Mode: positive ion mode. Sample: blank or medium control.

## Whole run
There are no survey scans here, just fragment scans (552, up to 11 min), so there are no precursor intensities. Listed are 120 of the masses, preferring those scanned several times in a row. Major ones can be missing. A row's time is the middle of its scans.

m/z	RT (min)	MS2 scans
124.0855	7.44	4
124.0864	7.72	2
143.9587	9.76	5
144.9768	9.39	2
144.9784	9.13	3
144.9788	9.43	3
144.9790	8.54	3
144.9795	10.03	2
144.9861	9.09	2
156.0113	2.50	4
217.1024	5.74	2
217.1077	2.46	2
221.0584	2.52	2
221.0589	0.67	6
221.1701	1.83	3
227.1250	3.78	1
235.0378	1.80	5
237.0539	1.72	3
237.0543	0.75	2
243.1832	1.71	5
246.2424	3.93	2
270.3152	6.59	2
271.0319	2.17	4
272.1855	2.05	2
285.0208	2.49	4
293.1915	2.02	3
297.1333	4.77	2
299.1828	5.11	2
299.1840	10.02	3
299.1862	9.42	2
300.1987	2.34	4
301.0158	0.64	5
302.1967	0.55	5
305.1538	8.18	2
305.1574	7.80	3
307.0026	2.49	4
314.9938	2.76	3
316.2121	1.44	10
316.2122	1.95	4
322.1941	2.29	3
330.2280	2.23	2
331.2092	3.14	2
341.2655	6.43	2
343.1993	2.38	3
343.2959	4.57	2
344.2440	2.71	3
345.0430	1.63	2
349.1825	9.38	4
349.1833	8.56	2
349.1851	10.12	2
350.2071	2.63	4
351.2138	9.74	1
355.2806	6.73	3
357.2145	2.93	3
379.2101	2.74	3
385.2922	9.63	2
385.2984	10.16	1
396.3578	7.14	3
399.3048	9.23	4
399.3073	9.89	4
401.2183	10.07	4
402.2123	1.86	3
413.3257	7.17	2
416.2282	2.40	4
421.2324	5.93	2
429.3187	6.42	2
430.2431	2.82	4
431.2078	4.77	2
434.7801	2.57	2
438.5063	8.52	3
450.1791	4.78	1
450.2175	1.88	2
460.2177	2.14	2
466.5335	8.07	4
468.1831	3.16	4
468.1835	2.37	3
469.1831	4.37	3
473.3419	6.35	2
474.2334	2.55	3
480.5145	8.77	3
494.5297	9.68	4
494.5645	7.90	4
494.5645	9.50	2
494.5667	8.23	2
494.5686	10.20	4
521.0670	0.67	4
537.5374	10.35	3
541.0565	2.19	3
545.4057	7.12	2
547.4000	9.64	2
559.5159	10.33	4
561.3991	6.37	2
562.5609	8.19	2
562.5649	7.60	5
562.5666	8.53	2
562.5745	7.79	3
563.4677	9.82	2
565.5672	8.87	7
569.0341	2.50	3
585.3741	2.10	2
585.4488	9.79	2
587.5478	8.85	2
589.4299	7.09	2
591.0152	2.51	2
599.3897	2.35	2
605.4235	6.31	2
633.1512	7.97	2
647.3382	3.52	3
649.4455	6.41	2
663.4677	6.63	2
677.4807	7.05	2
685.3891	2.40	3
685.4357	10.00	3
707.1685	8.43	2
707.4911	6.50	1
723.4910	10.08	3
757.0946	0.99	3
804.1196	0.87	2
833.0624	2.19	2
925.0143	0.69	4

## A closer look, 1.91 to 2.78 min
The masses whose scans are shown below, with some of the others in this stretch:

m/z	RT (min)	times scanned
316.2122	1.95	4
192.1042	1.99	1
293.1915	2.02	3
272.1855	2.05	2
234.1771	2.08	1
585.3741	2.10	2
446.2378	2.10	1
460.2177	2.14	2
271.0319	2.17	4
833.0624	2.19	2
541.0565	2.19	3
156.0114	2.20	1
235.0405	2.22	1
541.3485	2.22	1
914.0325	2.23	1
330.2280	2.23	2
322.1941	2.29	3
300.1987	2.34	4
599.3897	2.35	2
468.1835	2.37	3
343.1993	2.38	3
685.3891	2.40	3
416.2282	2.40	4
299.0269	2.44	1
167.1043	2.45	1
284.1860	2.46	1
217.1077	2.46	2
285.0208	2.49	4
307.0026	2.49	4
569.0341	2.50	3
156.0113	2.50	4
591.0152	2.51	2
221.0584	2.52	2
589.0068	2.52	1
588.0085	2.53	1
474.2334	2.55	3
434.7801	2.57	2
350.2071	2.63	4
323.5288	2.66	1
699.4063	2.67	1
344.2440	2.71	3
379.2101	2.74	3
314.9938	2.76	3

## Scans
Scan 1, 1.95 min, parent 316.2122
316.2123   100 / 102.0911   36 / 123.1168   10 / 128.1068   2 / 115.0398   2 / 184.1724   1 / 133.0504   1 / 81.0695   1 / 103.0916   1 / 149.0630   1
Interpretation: Likely formula C16H29NO5 ([M+H]+, ion C16H30NO5+). Confidence 0.91. Likely class: Fatty Acyls.
Peak assignments:
102.0911 C5H12NO+
123.1168 C9H15+
128.1068 C7H14NO+
316.2123 C16H30NO5+ (precursor)
Possible structures for C16H29NO5 [M+H]+ (probability):
0.11 COC(=O)CCC(=O)OCCN1C(C)(C)CC(O)CC1(C)C
0.03 CC1(C)CC(OC(=O)CCCC(=O)O)CC(C)(C)N1CCO (in silico)
0.03 COC(=O)CCC(=O)OC1CC(C)(C)N(CCO)C(C)(C)C1 (in silico)
0.83 something else

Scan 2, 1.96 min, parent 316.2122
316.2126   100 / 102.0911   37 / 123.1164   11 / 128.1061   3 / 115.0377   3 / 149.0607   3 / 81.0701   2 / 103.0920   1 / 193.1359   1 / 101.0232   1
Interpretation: Likely formula C16H29NO5 ([M+H]+, ion C16H30NO5+). Confidence 0.91. Likely class: Fatty Acyls.
Peak assignments:
81.0701 C6H9+
102.0911 C5H12NO+
123.1164 C9H15+
128.1061 C7H14NO+
316.2126 C16H30NO5+ (precursor)
Possible structures for C16H29NO5 [M+H]+ (probability):
0.11 COC(=O)CCC(=O)OCCN1C(C)(C)CC(O)CC1(C)C
0.03 CC1(C)CC(OC(=O)CCCC(=O)O)CC(C)(C)N1CCO (in silico)
0.03 COC(=O)CCC(=O)OC1CC(C)(C)N(CCO)C(C)(C)C1 (in silico)
0.83 something else

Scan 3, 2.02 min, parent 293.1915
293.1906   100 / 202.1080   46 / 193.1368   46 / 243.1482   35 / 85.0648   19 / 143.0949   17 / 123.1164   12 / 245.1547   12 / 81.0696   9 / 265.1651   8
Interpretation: No annotation.

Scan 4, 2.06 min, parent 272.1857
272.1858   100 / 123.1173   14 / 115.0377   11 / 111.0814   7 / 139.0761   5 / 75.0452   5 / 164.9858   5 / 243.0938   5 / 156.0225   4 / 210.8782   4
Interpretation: Not annotated.

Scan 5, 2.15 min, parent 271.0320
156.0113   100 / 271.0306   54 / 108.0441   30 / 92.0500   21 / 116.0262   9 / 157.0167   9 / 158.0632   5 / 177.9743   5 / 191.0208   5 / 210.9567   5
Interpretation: sulfamethizole, Cc1nnc(NS(=O)(=O)c2ccc(N)cc2)s1; C9H10N4O2S2, [M+H]+. No standard was run. Confidence 0.91. Likely class: Benzene and substituted derivatives.
Peak assignments:
92.0500 C6H6N+ (piece *c1ccc(N)cc1)
108.0441 C6H6NO+
156.0113 C6H6NO2S+ (piece *S(=O)(=O)c1ccc(N)cc1)
177.9743 C3H4N3O2S2+ (C6H7N lost)
271.0306 C9H11N4O2S2+ (precursor)
Possible structures for C9H10N4O2S2 [M+H]+ (probability):
0.91 sulfamethizole, Cc1nnc(NS(=O)(=O)c2ccc(N)cc2)s1
0.09 something else

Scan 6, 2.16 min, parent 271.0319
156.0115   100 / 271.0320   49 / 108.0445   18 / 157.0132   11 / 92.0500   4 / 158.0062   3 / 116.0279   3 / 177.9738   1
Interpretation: Neutral formula C9H10N4O2S2 ([M+H]+); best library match sulfamethizole, SMILES Cc1nnc(NS(=O)(=O)c2ccc(N)cc2)s1. (Benzenoids / Benzene and substituted derivatives).
Peak assignments:
92.0500 C6H6N+ (piece *c1ccc(N)cc1)
108.0445 C6H6NO+
116.0279 C3H6N3S+
156.0115 C6H6NO2S+ (piece *S(=O)(=O)c1ccc(N)cc1)
271.0320 C9H11N4O2S2+ (precursor)

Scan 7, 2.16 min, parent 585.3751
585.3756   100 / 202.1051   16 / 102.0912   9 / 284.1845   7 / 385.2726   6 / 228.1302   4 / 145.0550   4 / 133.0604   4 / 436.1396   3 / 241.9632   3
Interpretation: No confident match or formula.

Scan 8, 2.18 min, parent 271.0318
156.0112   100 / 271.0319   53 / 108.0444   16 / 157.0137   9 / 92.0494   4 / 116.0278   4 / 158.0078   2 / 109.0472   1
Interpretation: [M+H]+, C9H10N4O2S2, Cc1nnc(NS(=O)(=O)c2ccc(N)cc2)s1, sulfamethizole [level 2] Isomers are not excluded. (Benzene and substituted derivatives).
Peak assignments:
92.0494 C6H6N+ (piece *c1ccc(N)cc1)
108.0444 C6H6NO+
116.0278 C3H6N3S+
156.0112 C6H6NO2S+ (piece *S(=O)(=O)c1ccc(N)cc1)
271.0319 C9H11N4O2S2+ (precursor)

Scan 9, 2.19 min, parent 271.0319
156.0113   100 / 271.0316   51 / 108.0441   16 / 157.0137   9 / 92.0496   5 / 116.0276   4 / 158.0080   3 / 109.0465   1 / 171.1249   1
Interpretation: Putatively sulfamethizole (C9H10N4O2S2, [M+H]+): Cc1nnc(NS(=O)(=O)c2ccc(N)cc2)s1. Compound class: Benzenoids > Benzene and substituted derivatives.
Peak assignments:
92.0496 C6H6N+ (piece *c1ccc(N)cc1)
108.0441 C6H6NO+
116.0276 C3H6N3S+
156.0113 C6H6NO2S+ (piece *S(=O)(=O)c1ccc(N)cc1)
271.0316 C9H11N4O2S2+ (precursor)

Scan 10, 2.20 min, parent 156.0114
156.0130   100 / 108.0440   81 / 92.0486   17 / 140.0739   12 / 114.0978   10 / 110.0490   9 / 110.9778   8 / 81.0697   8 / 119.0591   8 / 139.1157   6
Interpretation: Ranked ion formulas (unconfirmed): C6H6NO2S+ 0.90. Under C6H6NO2S+: peaks explained: 108.0440 C6H6NO+, 92.0486 C6H6N+.

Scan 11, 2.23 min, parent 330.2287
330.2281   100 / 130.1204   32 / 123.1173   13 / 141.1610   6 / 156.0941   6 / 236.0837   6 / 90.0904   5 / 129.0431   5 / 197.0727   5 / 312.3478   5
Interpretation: Ion formula probably C17H32NO5+. A better scan would help confirm this.

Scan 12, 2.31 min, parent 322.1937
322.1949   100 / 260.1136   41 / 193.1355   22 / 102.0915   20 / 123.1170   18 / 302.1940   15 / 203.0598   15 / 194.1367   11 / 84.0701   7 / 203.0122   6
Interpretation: Unknown.

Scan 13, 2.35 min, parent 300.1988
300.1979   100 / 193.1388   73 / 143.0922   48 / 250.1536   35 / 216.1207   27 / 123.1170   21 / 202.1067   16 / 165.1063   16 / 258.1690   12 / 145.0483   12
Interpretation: Unknown.

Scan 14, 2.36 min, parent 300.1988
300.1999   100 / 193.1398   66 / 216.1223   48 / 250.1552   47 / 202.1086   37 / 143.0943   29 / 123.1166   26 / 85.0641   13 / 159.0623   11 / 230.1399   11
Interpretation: Unknown.

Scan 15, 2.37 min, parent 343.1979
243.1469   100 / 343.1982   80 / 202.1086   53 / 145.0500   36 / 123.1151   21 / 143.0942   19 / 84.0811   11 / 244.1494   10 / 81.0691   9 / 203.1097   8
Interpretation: Unassigned.

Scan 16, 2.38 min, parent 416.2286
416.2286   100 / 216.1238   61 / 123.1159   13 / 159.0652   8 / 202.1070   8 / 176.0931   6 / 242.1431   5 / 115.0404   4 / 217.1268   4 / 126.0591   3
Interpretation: Ion formula C20H34NO8+; adduct and structure open. A better scan would help confirm this.

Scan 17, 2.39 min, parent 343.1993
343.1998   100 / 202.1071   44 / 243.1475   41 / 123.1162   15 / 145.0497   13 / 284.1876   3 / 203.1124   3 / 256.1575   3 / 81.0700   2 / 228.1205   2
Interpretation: Not annotated.

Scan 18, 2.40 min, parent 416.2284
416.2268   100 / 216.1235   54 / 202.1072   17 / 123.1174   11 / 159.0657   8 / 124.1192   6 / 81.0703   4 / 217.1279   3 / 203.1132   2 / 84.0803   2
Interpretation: Likely formula C20H33NO8 ([M+H]+, ion C20H34NO8+). A better scan would help confirm this. Confidence 0.89.
Peak assignments:
81.0703 C6H9+
123.1174 C9H15+
159.0657 C7H11O4+
202.1072 C9H16NO4+
216.1235 C10H18NO4+
416.2268 C20H34NO8+ (precursor)

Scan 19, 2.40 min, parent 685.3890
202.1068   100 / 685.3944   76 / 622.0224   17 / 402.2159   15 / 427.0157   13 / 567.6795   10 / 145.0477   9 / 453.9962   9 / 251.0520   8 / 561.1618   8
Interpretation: Not annotated.

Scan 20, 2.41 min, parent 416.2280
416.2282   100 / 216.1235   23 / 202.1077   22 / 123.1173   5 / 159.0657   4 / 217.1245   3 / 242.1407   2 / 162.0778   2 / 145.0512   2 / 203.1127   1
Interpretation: Likely formula C20H33NO8 ([M+H]+, ion C20H34NO8+). Confidence 0.95.
Peak assignments:
123.1173 C9H15+
159.0657 C7H11O4+
202.1077 C9H16NO4+
216.1235 C10H18NO4+
416.2282 C20H34NO8+ (precursor)
Possible structures for C20H33NO8 [M+H]+ (probability):
0.17 COC(=O)CCC(=O)OCCN1C(C)(C)CC(OC(=O)CCC(=O)O)CC1(C)C (in silico)
0.83 something else

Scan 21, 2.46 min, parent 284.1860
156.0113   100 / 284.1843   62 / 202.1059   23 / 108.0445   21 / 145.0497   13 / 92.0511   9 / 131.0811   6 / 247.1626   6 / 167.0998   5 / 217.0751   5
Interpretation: No confident match or formula.

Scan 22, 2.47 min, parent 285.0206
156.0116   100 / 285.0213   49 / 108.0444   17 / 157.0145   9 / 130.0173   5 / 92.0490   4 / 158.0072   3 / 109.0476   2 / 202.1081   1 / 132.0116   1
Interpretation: Sulfachloropyridazine, Nc1ccc(S(=O)(=O)Nc2ccc(Cl)nn2)cc1; C10H9ClN4O2S, [M+H]+. No standard was run. Confidence 0.91. Likely class: Benzene and substituted derivatives.
Peak assignments:
108.0444 C6H6NO+
130.0173 C4H5ClN3+ (piece *Nc1ccc(Cl)nn1)
156.0116 C6H6NO2S+ (piece *S(=O)(=O)c1ccc(N)cc1)
285.0213 C10H10ClN4O2S+ (precursor)
Possible structures for C10H9ClN4O2S [M+H]+ (probability):
0.91 Sulfachloropyridazine, Nc1ccc(S(=O)(=O)Nc2ccc(Cl)nn2)cc1
0.04 Sulfaclozine, Nc1ccc(S(=O)(=O)Nc2cncc(Cl)n2)cc1
0.05 something else

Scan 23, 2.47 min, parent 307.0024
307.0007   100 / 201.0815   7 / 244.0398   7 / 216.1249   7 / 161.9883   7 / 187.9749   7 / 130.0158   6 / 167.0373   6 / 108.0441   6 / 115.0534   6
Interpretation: Comes out with scan 22, and the two masses fit one molecule, C10H9ClN4O2S, as [M+H]+ there and [M+Na]+ here. The ion is then C10H9ClN4NaO2S+.
Peak assignments:
108.0441 C6H6NO+
130.0158 C4H5ClN3+
161.9883 C4H5ClN3S+
167.0373 C8H8ClN2+
307.0007 C10H9ClN4NaO2S+ (precursor)

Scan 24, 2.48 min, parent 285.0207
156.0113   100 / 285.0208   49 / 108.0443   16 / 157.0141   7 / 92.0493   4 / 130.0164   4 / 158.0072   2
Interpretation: Sulfachloropyridazine, Nc1ccc(S(=O)(=O)Nc2ccc(Cl)nn2)cc1; C10H9ClN4O2S, [M+H]+. No standard was run. Confidence 0.91. Likely class: Benzene and substituted derivatives.
Peak assignments:
92.0493 C6H6N+ (piece *c1ccc(N)cc1)
108.0443 C6H6NO+
156.0113 C6H6NO2S+ (piece *S(=O)(=O)c1ccc(N)cc1)
285.0208 C10H10ClN4O2S+ (precursor)
Possible structures for C10H9ClN4O2S [M+H]+ (probability):
0.91 Sulfachloropyridazine, Nc1ccc(S(=O)(=O)Nc2ccc(Cl)nn2)cc1
0.04 Sulfaclozine, Nc1ccc(S(=O)(=O)Nc2cncc(Cl)n2)cc1
0.05 something else

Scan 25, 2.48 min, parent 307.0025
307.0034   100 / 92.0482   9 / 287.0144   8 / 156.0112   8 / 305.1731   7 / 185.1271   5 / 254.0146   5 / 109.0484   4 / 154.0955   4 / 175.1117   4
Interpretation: Elutes with scan 22, and together they fit one molecule, C10H9ClN4O2S, as [M+H]+ there and [M+Na]+ here. So this ion is probably C10H9ClN4NaO2S+.

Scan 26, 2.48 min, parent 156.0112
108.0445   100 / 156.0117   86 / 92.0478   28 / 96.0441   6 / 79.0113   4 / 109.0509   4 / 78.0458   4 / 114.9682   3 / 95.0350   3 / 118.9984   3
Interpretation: [M+H-H2O]+ of C6H7NO3S, probably Sulfanilic acid, Nc1ccc(S(=O)(=O)O)cc1. A better scan would help confirm this. Confidence 0.80.
Peak assignments:
96.0441 C5H6NO+ (COS lost)
108.0445 C6H6NO+ (OS lost)
156.0117 C6H6NO2S+ (precursor)
Possible structures for C6H7NO3S [M+H-H2O]+ (probability):
0.80 Sulfanilic acid, Nc1ccc(S(=O)(=O)O)cc1
0.20 something else

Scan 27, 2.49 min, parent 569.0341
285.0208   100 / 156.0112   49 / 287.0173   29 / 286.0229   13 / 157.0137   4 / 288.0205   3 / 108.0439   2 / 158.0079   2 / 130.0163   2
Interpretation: Elutes with scan 22, and the two masses fit one molecule, C10H9ClN4O2S, as [M+H]+ there and [2M+H]+ here. That would make the ion C20H19Cl2N8O4S2+.

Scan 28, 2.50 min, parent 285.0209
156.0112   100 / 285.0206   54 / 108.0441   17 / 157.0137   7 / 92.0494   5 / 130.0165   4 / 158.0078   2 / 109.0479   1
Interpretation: Sulfachloropyridazine, Nc1ccc(S(=O)(=O)Nc2ccc(Cl)nn2)cc1; C10H9ClN4O2S, [M+H]+. No standard was run. Confidence 0.91. Likely class: Benzene and substituted derivatives.
Peak assignments:
92.0494 C6H6N+ (piece *c1ccc(N)cc1)
108.0441 C6H6NO+
156.0112 C6H6NO2S+ (piece *S(=O)(=O)c1ccc(N)cc1)
285.0206 C10H10ClN4O2S+ (precursor)
Possible structures for C10H9ClN4O2S [M+H]+ (probability):
0.91 Sulfachloropyridazine, Nc1ccc(S(=O)(=O)Nc2ccc(Cl)nn2)cc1
0.04 Sulfaclozine, Nc1ccc(S(=O)(=O)Nc2cncc(Cl)n2)cc1
0.05 something else

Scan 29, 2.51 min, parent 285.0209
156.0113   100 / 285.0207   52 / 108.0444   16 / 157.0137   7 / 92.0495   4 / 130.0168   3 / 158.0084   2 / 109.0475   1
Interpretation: Sulfachloropyridazine, Nc1ccc(S(=O)(=O)Nc2ccc(Cl)nn2)cc1; C10H9ClN4O2S, [M+H]+. No standard was run. Confidence 0.91. Likely class: Benzene and substituted derivatives.
Peak assignments:
92.0495 C6H6N+ (piece *c1ccc(N)cc1)
108.0444 C6H6NO+
156.0113 C6H6NO2S+ (piece *S(=O)(=O)c1ccc(N)cc1)
285.0207 C10H10ClN4O2S+ (precursor)
Possible structures for C10H9ClN4O2S [M+H]+ (probability):
0.91 Sulfachloropyridazine, Nc1ccc(S(=O)(=O)Nc2ccc(Cl)nn2)cc1
0.04 Sulfaclozine, Nc1ccc(S(=O)(=O)Nc2cncc(Cl)n2)cc1
0.05 something else

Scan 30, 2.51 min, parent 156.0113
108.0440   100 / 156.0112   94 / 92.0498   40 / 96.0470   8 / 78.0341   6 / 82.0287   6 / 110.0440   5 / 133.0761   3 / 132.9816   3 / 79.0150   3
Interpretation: Ion formula probably C6H6NO2S+. Confidence 0.54.
Peak assignments:
78.0341 C5H4N+ (CH2O2S lost)
82.0287 C4H4NO+ (C2H2OS lost)
92.0498 C6H6N+ (O2S lost)
108.0440 C6H6NO+ (OS lost)
156.0112 C6H6NO2S+ (precursor)

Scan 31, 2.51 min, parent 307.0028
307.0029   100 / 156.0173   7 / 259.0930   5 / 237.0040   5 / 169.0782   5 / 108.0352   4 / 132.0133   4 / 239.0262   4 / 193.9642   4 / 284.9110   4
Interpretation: Appears at about the same time as scan 22, and together they fit one molecule, C10H9ClN4O2S, as [M+H]+ there and [M+Na]+ here. The ion is then C10H9ClN4NaO2S+.

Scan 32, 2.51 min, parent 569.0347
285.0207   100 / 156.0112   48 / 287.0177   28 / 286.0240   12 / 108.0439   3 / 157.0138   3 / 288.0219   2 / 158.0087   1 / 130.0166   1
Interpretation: Elutes with scan 22, and the two masses fit one molecule, C10H9ClN4O2S, as [M+H]+ there and [2M+H]+ here. That would make the ion C20H19Cl2N8O4S2+.

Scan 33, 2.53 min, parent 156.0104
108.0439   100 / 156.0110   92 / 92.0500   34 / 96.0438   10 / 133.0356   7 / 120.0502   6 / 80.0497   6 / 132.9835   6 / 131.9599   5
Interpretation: Ion formula probably C6H6NO2S+. Confidence 0.54.
Peak assignments:
80.0497 C5H6N+ (CO2S lost)
92.0500 C6H6N+ (O2S lost)
96.0438 C5H6NO+ (COS lost)
108.0439 C6H6NO+ (OS lost)
156.0110 C6H6NO2S+ (precursor)

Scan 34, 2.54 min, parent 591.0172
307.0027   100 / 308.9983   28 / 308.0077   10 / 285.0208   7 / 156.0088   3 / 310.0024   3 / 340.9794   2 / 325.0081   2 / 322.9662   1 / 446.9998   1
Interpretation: Appears at about the same time as scan 22, and together they fit one molecule, C10H9ClN4O2S, as [M+H]+ there and [2M+Na]+ here. So this ion is probably C20H18Cl2N8NaO4S2+.

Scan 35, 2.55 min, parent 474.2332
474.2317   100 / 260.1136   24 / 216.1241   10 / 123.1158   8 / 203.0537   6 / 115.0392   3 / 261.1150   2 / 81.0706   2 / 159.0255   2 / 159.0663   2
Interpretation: Unassigned.

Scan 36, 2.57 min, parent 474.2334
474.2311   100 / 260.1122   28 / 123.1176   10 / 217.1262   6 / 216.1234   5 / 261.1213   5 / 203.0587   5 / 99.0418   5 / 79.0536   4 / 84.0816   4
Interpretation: Unknown.

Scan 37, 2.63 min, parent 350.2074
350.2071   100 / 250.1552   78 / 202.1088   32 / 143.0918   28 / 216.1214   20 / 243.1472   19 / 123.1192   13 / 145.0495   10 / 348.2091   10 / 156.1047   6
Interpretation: Not annotated.

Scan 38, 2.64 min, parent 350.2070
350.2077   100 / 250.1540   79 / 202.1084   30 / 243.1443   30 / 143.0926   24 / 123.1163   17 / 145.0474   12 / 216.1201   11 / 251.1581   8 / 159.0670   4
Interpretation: No confident match or formula.

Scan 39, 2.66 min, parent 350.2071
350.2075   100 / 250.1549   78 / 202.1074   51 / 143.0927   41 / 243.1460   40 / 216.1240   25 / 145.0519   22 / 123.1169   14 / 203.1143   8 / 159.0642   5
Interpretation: Not annotated.

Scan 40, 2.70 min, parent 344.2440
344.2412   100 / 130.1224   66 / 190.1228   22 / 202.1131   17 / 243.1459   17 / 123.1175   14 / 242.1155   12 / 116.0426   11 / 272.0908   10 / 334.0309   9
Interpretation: Unassigned.

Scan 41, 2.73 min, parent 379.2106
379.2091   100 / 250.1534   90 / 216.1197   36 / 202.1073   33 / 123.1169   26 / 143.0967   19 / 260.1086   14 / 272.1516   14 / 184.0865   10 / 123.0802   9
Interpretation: Unknown.

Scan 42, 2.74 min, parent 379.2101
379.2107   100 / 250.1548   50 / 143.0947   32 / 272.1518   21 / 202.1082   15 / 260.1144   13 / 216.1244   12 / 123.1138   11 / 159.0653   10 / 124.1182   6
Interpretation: No annotation.

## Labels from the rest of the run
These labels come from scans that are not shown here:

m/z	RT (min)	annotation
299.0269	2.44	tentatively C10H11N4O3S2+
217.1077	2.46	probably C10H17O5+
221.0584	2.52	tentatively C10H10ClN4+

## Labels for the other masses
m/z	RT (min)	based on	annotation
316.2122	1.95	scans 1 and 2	probably C16H29NO5 [M+H]+
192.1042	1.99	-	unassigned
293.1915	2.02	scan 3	unassigned
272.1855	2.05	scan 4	unassigned
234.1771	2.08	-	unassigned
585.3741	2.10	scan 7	unassigned
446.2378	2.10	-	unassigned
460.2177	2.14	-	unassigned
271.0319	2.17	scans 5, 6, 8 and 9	sulfamethizole, C9H10N4O2S2 [M+H]+, often an added standard
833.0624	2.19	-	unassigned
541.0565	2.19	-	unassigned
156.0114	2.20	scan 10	unassigned
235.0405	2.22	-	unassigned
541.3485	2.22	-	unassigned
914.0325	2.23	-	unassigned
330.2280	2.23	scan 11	tentatively C17H32NO5+
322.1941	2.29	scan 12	unassigned
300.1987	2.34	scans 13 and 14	unassigned
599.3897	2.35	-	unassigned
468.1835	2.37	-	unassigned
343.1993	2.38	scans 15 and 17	unassigned
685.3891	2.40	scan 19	unassigned
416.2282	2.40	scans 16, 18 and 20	probably C20H33NO8 [M+H]+
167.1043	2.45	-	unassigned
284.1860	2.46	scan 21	unassigned
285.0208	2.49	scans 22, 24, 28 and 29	Sulfachloropyridazine, C10H9ClN4O2S [M+H]+, often an added standard
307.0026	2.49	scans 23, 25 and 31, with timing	probably [M+Na]+ of the molecule that gives 285.0208 (Sulfachloropyridazine), often an added standard
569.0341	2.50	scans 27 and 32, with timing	probably [2M+H]+ of the molecule that gives 285.0208 (Sulfachloropyridazine), often an added standard
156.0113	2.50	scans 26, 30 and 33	likely Sulfanilic acid, C6H7NO3S [M+H-H2O]+, usually a lab contaminant
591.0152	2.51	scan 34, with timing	probably [2M+Na]+ of the molecule that gives 285.0208 (Sulfachloropyridazine), often an added standard
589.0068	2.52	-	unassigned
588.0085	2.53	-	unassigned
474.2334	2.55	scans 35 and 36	unassigned
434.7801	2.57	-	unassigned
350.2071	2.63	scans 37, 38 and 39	unassigned
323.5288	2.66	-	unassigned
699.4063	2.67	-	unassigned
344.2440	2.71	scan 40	unassigned
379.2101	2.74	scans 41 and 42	unassigned
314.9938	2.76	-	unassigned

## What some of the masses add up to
- At 2.49 min, 4 masses probably come from one molecule, Sulfachloropyridazine (C10H9ClN4O2S), often an added standard: 285.0208 [M+H]+, 307.0026 [M+Na]+, 569.0341 [2M+H]+ and 591.0152 [2M+Na]+.